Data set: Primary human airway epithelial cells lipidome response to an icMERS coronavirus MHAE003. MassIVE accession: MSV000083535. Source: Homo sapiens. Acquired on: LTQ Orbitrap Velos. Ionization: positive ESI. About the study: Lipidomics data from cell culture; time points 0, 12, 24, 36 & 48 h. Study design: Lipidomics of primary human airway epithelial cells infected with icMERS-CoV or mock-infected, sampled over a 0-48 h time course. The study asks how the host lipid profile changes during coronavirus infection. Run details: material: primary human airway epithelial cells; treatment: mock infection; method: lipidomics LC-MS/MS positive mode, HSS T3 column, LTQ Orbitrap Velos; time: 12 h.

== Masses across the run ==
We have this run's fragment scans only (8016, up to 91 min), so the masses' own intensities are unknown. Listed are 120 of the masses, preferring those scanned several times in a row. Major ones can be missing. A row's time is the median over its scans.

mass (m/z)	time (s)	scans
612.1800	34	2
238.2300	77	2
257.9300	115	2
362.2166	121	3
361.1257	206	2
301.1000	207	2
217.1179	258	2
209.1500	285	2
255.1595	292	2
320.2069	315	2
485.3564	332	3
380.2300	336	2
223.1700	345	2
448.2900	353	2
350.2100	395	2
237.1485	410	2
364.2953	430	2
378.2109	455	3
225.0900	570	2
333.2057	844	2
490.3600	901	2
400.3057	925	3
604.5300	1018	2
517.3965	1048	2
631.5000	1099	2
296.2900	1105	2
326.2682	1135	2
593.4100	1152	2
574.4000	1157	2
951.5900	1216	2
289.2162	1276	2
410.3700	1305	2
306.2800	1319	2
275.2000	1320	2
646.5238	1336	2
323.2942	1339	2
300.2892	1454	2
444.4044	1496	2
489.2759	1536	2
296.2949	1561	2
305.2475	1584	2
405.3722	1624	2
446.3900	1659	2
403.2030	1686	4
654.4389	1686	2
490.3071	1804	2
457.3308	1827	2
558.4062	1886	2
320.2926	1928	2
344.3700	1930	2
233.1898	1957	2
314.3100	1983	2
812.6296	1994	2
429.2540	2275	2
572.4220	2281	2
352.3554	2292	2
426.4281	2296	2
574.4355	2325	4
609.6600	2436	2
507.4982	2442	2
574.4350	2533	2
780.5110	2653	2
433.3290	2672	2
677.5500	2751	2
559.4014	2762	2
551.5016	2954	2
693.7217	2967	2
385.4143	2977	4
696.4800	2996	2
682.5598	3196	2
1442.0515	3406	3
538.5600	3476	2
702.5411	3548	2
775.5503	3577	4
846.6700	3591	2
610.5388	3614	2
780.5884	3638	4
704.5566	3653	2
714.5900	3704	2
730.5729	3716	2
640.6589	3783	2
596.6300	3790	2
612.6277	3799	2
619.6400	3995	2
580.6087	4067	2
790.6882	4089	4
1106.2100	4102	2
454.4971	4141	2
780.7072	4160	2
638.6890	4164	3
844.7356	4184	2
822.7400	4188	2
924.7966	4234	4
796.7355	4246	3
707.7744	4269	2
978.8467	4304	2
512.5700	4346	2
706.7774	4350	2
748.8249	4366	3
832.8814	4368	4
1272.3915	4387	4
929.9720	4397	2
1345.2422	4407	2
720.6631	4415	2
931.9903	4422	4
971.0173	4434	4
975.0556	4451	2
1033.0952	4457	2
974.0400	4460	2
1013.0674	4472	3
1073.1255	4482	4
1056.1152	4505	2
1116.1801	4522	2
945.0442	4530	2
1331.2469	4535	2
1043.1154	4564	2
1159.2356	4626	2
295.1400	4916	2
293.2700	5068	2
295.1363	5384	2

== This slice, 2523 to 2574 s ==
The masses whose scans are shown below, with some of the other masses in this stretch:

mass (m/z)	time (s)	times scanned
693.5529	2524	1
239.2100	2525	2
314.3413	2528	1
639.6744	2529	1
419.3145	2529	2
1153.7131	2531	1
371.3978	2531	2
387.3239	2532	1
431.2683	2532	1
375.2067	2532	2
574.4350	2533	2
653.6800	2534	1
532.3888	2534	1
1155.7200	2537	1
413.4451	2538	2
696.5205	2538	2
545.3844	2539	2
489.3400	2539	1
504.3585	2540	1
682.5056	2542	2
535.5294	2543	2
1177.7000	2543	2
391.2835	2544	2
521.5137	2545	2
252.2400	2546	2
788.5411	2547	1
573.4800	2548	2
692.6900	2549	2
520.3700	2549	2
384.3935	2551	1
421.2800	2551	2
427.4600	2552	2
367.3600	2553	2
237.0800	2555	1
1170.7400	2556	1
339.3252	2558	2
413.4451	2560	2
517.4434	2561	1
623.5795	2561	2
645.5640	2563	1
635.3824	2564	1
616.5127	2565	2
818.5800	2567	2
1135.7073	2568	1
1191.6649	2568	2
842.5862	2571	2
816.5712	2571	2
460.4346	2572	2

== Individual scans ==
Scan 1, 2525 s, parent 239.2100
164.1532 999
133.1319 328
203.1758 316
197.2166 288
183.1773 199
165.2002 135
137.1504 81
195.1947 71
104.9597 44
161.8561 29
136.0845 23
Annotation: The ion is C14H27N2O+. This scan alone may not settle the call. Much of the strong signal is not assigned to this ion.

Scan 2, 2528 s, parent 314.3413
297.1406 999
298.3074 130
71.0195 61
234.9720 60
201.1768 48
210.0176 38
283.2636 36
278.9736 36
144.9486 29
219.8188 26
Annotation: Ion formula probably C20H44NO+. This scan alone may not settle the call. Much of the strong signal is not assigned to this ion.

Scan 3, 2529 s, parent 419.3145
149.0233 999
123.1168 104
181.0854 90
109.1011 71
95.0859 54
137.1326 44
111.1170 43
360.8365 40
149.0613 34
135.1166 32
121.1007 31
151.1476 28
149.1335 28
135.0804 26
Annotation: Likely formula C26H42O4 ([M+H]+, ion C26H43O4+). This scan alone may not settle the call. (p = 0.78)

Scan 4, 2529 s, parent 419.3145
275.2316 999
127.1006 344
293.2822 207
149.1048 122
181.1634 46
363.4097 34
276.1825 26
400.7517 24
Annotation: Ion formula probably C26H43O4+. This scan alone may not settle the call. Much of the strong signal is not assigned to this ion.

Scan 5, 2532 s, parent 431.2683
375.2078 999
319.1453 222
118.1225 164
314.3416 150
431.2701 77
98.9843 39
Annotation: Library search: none. Ranked ion formulas (unconfirmed): C28H35N2O2+, score 0.49. Precursor loses C4H8 to 375.2078. Fragments with one fitting formula: 118.1225 C6H16NO+.

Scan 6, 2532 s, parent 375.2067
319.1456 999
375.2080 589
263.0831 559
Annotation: Assigned product ions: 319.1456 C18H24O3P+, 263.0831 C14H16O3P+. Ion formula probably C22H32O3P+. (p = 0.64). Class: Benzene and substituted derivatives.
Structure candidates for C22H31O3P [M+H]+, most likely first:
  bis(2-tert-butyl-4-methylphenyl) hydrogen phosphite, Cc1ccc(OP(O)Oc2ccc(C)cc2C(C)(C)C)c(C(C)(C)C)c1, p=7%
  bis(4-tert-butyl-2-methylphenyl) hydrogen phosphite, Cc1cc(C(C)(C)C)ccc1OP(O)Oc1ccc(C(C)(C)C)cc1C, p=5%
  other, p=88%

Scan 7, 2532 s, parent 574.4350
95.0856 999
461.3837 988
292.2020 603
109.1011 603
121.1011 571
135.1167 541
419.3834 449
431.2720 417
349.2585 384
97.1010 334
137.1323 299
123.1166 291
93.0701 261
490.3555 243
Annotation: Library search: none. No formula scored well. Fragments with one fitting formula: 135.1167 C10H15+, 121.1011 C9H13+, 109.1011 C8H13+, 97.1010 C7H13+, 95.0856 C7H11+.

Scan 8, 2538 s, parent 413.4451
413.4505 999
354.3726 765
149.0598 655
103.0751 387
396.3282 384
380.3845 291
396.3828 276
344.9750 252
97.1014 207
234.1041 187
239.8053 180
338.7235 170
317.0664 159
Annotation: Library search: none. No formula scored well. Precursor loses C3H9N to 354.3726. Fragments with one fitting formula: 97.1014 C7H13+.

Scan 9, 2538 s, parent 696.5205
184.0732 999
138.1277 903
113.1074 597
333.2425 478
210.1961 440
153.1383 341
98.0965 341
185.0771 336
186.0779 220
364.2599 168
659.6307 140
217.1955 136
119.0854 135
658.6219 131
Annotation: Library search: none. No formula scored well. Fragments with one fitting formula: 153.1383 C9H17N2+, 138.1277 C9H16N+, 119.0854 C9H11+, 113.1074 C6H13N2+, 98.0965 C6H12N+.

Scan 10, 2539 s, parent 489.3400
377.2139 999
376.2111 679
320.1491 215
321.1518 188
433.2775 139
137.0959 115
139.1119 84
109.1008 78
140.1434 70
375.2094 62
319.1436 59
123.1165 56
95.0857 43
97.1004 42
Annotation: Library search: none. No formula scored well. Precursor loses C4H8 to 433.2775. Fragments with one fitting formula: 140.1434 C9H18N+, 123.1165 C9H15+, 109.1008 C8H13+.

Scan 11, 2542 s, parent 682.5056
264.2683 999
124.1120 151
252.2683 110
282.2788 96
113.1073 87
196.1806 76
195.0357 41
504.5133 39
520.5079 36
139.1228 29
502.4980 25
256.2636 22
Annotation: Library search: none. No formula scored well. Fragments with one fitting formula: 124.1120 C8H14N+, 113.1073 C6H13N2+.

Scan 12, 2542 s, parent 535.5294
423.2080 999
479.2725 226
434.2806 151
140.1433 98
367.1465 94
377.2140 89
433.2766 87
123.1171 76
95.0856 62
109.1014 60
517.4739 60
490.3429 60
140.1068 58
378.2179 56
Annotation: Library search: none. No formula scored well. Fragments with one fitting formula: 140.1433 C9H18N+, 123.1171 C9H15+, 109.1014 C8H13+, 95.0856 C7H11+.

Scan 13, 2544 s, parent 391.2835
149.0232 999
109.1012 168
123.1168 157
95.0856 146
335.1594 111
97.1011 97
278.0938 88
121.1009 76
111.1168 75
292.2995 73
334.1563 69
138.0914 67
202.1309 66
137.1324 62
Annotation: Assigned ions: 149.0232 C8H5O3+, 123.1168 C9H15+, 121.1009 C9H13+, 109.1012 C8H13+, 97.1011 C7H13+, 95.0856 C7H11+. Likely formula C24H38O4 ([M+H]+, ion C24H39O4+). (p = 0.76) Class: Benzene and substituted derivatives.

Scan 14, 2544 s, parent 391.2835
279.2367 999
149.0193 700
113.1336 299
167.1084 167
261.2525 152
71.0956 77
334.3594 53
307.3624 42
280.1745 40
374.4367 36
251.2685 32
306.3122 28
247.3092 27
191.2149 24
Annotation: Ion formula probably C24H39O4+. Much of the strong signal is not assigned to this ion.

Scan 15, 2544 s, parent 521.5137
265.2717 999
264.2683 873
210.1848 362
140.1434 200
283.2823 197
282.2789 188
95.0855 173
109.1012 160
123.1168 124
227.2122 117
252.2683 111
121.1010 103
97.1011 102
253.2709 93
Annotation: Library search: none. No formula scored well. Fragments with one fitting formula: 140.1434 C9H18N+, 123.1168 C9H15+, 121.1010 C9H13+, 109.1012 C8H13+, 95.0855 C7H11+.

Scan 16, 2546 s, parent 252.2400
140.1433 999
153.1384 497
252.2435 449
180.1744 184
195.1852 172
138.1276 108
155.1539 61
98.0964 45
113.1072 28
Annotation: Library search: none. No formula scored well.

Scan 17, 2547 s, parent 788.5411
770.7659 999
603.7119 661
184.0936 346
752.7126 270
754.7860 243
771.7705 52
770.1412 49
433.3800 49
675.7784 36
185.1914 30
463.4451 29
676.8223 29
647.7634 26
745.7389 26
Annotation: Ion formula probably C42H79NO10P+. Much of the strong signal is not assigned to this ion.

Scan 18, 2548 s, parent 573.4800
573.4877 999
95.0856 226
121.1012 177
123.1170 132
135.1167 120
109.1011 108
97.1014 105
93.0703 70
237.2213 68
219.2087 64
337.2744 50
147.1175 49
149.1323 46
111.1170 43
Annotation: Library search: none. Ranked ion formulas (unconfirmed): C32H65N2O6+, score 0.13. Fragments with one fitting formula: 135.1167 C10H15+, 123.1170 C9H15+, 121.1012 C9H13+, 109.1011 C8H13+, 95.0856 C7H11+.

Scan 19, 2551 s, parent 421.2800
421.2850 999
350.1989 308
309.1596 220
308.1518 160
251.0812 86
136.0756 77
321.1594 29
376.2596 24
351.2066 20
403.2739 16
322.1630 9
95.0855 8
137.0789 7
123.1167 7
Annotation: Fragment formulas: 321.1594 C20H21N2O2+, 309.1596 C19H21N2O2+, 251.0812 C15H11N2O2+, 136.0756 C8H10NO+. Likely formula C27H36N2O2 ([M+H]+, ion C27H37N2O2+). (p = 0.81). Class: Anthracenes.
Structure candidates for C27H36N2O2 [M+H]+, most likely first:
  CCCCCCCCNc1ccc(NCCCCC)c2c1C(=O)c1ccccc1C2=O (in silico), p=16%
  CCCCC(CC)CNc1ccc(NCCC(C)C)c2c1C(=O)c1ccccc1C2=O, p=12%
  other, p=72%

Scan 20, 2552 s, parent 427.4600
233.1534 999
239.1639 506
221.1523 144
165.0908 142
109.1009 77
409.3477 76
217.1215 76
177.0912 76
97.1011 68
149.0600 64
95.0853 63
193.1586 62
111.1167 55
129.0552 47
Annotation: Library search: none. No formula scored well. Fragments with one fitting formula: 111.1167 C8H15+, 109.1009 C8H13+, 97.1011 C7H13+, 95.0853 C7H11+.

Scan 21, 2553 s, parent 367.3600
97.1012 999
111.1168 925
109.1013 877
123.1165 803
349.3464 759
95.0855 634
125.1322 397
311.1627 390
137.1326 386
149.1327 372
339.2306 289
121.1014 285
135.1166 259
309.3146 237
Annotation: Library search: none. No formula scored well. Fragments with one fitting formula: 123.1165 C9H15+, 111.1168 C8H15+, 109.1013 C8H13+, 97.1012 C7H13+, 95.0855 C7H11+.

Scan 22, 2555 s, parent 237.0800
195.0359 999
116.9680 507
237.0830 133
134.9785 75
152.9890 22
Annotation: Likely inorganic or metal-containing ion. (p = 0.93)

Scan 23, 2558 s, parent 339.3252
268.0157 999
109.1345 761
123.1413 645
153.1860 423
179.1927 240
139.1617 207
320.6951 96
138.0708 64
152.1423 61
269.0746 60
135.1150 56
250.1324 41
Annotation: The ion is C22H43O2+. This scan alone may not settle the call. Much of the strong signal is not assigned to this ion.

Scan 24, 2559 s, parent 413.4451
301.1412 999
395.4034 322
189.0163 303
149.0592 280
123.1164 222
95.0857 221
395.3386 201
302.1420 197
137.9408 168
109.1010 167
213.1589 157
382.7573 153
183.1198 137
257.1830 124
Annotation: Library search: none. No formula scored well. Fragments with one fitting formula: 123.1164 C9H15+, 109.1010 C8H13+, 95.0857 C7H11+.

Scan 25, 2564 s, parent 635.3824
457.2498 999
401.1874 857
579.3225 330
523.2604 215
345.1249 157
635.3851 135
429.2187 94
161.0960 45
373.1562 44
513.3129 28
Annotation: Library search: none. Ranked ion formulas (unconfirmed): C39H56O5P+, score 0.13. Precursor loses C4H8 to 579.3225.

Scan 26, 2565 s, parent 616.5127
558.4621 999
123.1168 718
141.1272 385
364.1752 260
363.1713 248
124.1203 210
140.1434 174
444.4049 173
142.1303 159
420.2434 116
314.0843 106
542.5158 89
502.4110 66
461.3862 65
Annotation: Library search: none. No formula scored well. Fragments with one fitting formula: 140.1434 C9H18N+, 123.1168 C9H15+.

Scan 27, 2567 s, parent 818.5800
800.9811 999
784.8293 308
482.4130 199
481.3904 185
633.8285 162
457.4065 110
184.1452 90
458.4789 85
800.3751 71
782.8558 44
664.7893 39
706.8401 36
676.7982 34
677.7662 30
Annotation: Ion formula probably C44H83NO10P+. What was isolated is the M+2 isotope of that ion.

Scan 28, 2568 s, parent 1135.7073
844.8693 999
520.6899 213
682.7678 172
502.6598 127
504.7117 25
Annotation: Ion formula probably C57H103N2O20+. This scan alone may not settle the call. Much of the strong signal is not assigned to this ion.

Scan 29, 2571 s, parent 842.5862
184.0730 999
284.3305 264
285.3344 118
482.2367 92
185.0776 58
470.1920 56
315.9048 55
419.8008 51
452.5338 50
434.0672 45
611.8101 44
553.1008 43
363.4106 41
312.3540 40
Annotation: Fragment formulas: 284.3305 C19H42N+, 184.0730 C5H15NO4P+. Ion formula probably C46H85NO10P+. (p = 0.79)

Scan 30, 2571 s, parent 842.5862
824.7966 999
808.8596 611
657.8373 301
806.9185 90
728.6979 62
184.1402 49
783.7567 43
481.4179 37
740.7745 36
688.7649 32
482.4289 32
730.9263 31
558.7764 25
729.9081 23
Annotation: Ion formula probably C46H85NO10P+. This scan alone may not settle the call. Much of the strong signal is not assigned to this ion.

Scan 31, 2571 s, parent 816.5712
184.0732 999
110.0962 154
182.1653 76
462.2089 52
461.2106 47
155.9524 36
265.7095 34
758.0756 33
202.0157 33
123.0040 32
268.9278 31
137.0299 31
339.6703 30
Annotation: Probably PC 36:3;O2, C44H82NO10P, as [M+H]+. This scan alone may not settle the call. (p = 0.72)

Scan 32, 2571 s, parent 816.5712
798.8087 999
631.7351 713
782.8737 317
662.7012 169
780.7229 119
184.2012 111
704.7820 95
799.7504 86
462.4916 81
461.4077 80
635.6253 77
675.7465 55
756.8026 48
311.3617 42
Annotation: Ion formula probably C44H83NO10P+. This scan alone may not settle the call. Much of the strong signal is not assigned to this ion.

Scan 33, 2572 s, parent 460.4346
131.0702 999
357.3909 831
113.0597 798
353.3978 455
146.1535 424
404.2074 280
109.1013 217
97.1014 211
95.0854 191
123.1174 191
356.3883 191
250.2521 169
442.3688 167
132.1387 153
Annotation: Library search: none. No formula scored well. Fragments with one fitting formula: 146.1535 C8H20NO+, 123.1174 C9H15+, 109.1013 C8H13+, 97.1014 C7H13+, 95.0854 C7H11+.

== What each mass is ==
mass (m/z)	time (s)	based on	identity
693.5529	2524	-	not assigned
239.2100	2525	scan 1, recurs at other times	probably C14H27N2O+ (the spectrum may be mixed) (perhaps background, or a peak's tail)
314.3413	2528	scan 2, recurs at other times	tentatively C20H44NO+ (the spectrum may be mixed) (perhaps background, or a peak's tail)
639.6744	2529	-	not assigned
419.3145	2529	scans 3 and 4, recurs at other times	probably C26H42O4 [M+H]+ (perhaps background, or a peak's tail)
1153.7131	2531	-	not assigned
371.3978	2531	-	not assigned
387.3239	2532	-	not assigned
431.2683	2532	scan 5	not assigned
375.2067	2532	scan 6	tentatively C22H32O3P+
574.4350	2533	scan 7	not assigned
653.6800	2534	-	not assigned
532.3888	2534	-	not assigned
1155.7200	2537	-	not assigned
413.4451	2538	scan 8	not assigned
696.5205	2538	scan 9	not assigned
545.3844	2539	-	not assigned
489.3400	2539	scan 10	not assigned
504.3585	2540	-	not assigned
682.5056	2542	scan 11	not assigned
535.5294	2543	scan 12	not assigned
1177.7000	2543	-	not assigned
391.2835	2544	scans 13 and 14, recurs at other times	probably C24H38O4 [M+H]+ (perhaps background, or a peak's tail)
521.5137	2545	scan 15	not assigned
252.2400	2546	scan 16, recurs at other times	not assigned (perhaps background, or a peak's tail)
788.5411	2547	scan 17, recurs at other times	tentatively C42H79NO10P+ (the spectrum may be mixed) (perhaps background, or a peak's tail)
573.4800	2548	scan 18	not assigned
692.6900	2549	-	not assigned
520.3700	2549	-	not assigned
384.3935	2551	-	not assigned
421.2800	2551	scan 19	probably C27H36N2O2 [M+H]+
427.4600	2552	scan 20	not assigned
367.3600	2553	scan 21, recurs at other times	not assigned (perhaps background, or a peak's tail)
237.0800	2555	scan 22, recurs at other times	probably an inorganic or metal-containing ion (perhaps background, or a peak's tail)
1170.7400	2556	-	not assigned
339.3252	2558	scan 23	probably C22H43O2+ (the spectrum may be mixed)
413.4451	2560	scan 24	not assigned
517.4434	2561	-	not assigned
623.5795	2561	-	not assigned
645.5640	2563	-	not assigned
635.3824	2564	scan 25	not assigned
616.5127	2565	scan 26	not assigned
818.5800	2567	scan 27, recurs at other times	perhaps an isotope peak of C44H83NO10P+ (perhaps background, or a peak's tail)
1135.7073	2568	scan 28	tentatively C57H103N2O20+ (the spectrum may be mixed)
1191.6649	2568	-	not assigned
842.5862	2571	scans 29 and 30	tentatively C46H85NO10P+
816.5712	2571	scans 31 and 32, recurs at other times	likely PC 36:3;O2, C44H82NO10P [M+H]+ (perhaps background, or a peak's tail)
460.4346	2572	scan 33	not assigned